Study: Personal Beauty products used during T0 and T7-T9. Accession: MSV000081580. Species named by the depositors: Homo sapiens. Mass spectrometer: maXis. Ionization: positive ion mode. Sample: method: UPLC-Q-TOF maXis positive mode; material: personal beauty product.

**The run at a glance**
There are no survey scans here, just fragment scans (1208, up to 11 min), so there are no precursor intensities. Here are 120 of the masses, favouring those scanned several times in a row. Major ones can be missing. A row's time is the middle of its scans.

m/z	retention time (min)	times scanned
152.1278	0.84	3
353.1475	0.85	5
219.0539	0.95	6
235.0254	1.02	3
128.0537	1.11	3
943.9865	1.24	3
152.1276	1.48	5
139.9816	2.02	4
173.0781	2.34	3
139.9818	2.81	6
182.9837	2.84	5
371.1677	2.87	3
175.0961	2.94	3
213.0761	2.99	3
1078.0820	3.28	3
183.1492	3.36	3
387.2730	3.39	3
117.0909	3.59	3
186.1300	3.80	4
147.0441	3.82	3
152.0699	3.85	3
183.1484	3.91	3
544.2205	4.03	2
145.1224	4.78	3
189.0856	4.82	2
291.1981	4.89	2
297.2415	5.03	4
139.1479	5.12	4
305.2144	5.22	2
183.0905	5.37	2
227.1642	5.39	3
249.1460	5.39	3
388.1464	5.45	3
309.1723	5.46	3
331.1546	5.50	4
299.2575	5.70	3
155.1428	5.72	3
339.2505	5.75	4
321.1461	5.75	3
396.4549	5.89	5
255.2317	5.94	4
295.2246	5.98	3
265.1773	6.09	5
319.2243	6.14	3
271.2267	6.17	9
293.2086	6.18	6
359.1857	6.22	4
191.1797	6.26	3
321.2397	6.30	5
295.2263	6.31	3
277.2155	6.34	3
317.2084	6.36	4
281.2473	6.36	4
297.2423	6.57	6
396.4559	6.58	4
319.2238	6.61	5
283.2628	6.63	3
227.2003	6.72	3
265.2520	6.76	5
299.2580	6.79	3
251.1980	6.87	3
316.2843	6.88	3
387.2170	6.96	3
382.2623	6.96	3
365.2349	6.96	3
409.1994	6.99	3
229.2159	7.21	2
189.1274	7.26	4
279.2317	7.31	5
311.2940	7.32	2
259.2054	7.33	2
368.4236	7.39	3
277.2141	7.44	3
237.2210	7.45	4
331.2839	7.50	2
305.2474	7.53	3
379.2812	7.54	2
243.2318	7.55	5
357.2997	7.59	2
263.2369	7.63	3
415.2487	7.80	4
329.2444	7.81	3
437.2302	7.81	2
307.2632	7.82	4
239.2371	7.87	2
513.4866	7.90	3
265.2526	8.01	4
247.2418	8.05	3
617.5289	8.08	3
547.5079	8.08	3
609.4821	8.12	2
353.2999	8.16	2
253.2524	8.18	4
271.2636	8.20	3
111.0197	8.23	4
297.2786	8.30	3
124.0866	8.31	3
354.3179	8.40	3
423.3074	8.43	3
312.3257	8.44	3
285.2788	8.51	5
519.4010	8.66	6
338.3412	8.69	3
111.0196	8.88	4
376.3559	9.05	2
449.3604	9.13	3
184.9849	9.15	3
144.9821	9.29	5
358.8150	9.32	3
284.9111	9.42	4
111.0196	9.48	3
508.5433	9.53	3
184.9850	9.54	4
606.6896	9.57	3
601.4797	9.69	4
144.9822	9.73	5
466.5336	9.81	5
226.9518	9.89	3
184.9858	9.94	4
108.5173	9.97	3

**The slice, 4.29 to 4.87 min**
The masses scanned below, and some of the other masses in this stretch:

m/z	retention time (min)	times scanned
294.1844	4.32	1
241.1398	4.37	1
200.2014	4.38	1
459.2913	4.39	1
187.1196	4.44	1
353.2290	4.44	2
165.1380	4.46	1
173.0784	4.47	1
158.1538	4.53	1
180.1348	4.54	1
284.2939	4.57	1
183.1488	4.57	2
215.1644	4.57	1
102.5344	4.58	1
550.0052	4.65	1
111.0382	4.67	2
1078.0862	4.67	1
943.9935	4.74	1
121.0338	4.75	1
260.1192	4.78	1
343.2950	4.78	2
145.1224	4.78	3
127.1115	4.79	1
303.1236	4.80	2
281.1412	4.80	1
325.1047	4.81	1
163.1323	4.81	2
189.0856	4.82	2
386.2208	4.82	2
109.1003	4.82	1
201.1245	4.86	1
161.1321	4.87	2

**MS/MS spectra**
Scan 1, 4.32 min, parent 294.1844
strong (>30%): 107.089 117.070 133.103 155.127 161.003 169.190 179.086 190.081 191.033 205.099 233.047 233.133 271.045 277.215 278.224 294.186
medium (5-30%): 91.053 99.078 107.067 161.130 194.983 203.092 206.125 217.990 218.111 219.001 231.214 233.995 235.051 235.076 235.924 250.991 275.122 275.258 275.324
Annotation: Tentative composition C20H24NO+. Much of the strong signal is not assigned to this ion.

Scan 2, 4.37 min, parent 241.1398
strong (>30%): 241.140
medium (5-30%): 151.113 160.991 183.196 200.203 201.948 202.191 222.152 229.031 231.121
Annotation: Tentative composition C11H22NaO4+. Another ion of the same compound would help confirm this.

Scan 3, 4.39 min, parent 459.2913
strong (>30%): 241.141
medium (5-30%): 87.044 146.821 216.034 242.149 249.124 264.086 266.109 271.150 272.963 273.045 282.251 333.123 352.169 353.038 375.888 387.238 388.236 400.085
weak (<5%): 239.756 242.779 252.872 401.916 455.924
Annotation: Tentative composition C22H44NaO8+. Another ion of the same compound would help confirm this. Estimated probability 0.73.
Assigned peaks: 87.044 C4H7O2+ | 271.150 C12H24NaO5+

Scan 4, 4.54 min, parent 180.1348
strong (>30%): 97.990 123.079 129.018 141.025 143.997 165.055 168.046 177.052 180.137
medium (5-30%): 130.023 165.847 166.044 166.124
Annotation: Tentative composition C9H19NNaO+. Another ion of the same compound would help confirm this. Much of the strong signal is not assigned to this ion.

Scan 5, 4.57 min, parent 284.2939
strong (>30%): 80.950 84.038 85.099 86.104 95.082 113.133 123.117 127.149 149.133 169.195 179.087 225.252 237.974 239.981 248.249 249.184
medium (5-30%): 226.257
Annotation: Tentative composition C18H38NO+. Much of the strong signal is not assigned to this ion.

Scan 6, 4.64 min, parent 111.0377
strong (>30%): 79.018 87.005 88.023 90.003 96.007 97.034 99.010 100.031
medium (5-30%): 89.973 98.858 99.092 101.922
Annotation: No confident formula. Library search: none.

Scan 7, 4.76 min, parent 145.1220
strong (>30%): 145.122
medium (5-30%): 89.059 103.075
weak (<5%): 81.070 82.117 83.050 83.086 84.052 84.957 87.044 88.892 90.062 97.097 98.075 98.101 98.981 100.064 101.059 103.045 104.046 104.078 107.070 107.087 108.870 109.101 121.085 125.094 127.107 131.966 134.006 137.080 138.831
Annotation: Ion C8H17O2+, likely [M+H]+ of C8H16O2; structure open. Estimated probability 0.95.
Assigned peaks: 81.070 C6H9+ | 83.050 C5H7O+ | 83.086 C6H11+ | 87.044 C4H7O2+ | 101.059 C5H9O2+ | 103.075 C5H11O2+ | 109.101 C8H13+ | 145.122 C8H17O2+ (precursor)
Structure candidates for C8H16O2 [M+H]+, most likely first: 31% octanoate, CCCCCCCC(=O)O | 15% Methyl heptanoate, CCCCCCC(=O)OC | 14% Hexyl acetate, CCCCCCOC(C)=O | 40% something else

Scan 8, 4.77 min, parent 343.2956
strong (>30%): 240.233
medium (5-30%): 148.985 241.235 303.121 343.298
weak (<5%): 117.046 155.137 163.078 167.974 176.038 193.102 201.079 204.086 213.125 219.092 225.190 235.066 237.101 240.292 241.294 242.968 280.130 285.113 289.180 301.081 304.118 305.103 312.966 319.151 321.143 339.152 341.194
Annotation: Tentative composition C19H39N2O3+. Estimated probability 0.90.
Assigned peaks: 240.233 C15H30NO+ | 343.298 C19H39N2O3+ (precursor)

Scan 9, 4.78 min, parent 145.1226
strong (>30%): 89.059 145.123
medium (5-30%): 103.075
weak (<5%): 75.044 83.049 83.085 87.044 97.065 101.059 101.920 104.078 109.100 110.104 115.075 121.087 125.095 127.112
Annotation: Ion formula C8H17O2+; adduct and structure open. Estimated probability 0.99.
Assigned peaks: 75.044 C3H7O2+ | 83.049 C5H7O+ | 87.044 C4H7O2+ | 97.065 C6H9O+ | 101.059 C5H9O2+ | 103.075 C5H11O2+ | 145.123 C8H17O2+ (precursor)

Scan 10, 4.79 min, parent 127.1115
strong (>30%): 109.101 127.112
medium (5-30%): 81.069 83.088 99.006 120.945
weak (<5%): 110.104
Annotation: Ion formula C8H15O+; adduct and structure open. Estimated probability 1.00.
Assigned peaks: 81.069 C6H9+ | 109.101 C8H13+ | 127.112 C8H15O+ (precursor)

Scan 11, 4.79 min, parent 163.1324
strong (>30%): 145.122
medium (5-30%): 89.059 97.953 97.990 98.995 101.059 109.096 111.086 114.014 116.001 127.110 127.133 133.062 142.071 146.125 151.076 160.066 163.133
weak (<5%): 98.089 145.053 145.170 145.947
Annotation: Tentative composition C8H19O3+. Estimated probability 0.68.
Assigned peaks: 89.059 C4H9O2+ | 101.059 C5H9O2+ | 127.110 C8H15O+ | 145.122 C8H17O2+ | 163.133 C8H19O3+ (precursor)

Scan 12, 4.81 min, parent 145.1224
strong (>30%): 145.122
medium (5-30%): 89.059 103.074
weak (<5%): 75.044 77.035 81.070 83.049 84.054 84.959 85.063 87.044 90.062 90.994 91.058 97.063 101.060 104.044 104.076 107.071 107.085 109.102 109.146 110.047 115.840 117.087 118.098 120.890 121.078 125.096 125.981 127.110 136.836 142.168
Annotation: Ion formula C8H17O2+; adduct and structure open. Estimated probability 0.92.
Assigned peaks: 75.044 C3H7O2+ | 83.049 C5H7O+ | 87.044 C4H7O2+ | 101.060 C5H9O2+ | 103.074 C5H11O2+ | 109.102 C8H13+ | 127.110 C8H15O+ | 145.122 C8H17O2+ (precursor)

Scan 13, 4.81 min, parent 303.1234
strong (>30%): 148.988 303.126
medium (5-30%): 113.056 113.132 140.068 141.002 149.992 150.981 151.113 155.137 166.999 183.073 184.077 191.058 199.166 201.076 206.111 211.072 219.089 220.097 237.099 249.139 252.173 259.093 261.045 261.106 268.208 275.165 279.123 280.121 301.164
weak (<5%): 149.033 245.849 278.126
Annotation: Small ions: 151.113 C10H15O+, 113.132 C8H17+. No confident formula. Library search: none.

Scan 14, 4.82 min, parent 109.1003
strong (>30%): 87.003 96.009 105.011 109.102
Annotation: Tentative composition C8H13+. Another ion of the same compound would help confirm this. Much of the strong signal is not assigned to this ion.

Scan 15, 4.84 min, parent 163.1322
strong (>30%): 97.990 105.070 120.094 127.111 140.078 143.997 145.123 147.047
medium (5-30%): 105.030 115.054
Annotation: Tentative composition C8H19O3+. A better scan would help confirm this. Much of the strong signal is not assigned to this ion.

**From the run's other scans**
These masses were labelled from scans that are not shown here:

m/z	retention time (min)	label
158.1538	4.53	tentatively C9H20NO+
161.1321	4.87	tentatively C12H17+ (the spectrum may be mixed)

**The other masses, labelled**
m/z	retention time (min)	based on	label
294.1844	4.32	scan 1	tentatively C20H24NO+ (the spectrum may be mixed)
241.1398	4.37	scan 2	tentatively C11H22NaO4+
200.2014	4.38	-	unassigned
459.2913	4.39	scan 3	tentatively C22H44NaO8+
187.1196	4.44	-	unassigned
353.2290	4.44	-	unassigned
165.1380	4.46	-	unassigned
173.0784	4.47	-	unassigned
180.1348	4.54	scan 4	tentatively C9H19NNaO+ (the spectrum may be mixed)
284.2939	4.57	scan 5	tentatively C18H38NO+ (the spectrum may be mixed)
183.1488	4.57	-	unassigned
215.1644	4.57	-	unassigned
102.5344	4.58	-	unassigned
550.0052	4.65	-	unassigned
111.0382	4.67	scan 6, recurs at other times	unassigned (perhaps background, or a peak's tail)
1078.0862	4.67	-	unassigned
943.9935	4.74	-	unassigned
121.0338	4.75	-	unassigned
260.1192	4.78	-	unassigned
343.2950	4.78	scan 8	tentatively C19H39N2O3+
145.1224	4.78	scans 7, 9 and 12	probably C8H16O2 [M+H]+
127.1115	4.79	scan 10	C8H15O+
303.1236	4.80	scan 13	unassigned
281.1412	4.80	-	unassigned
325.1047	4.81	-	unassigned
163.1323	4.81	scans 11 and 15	tentatively C8H19O3+
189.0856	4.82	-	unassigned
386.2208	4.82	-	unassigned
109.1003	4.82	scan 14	tentatively C8H13+ (the spectrum may be mixed)
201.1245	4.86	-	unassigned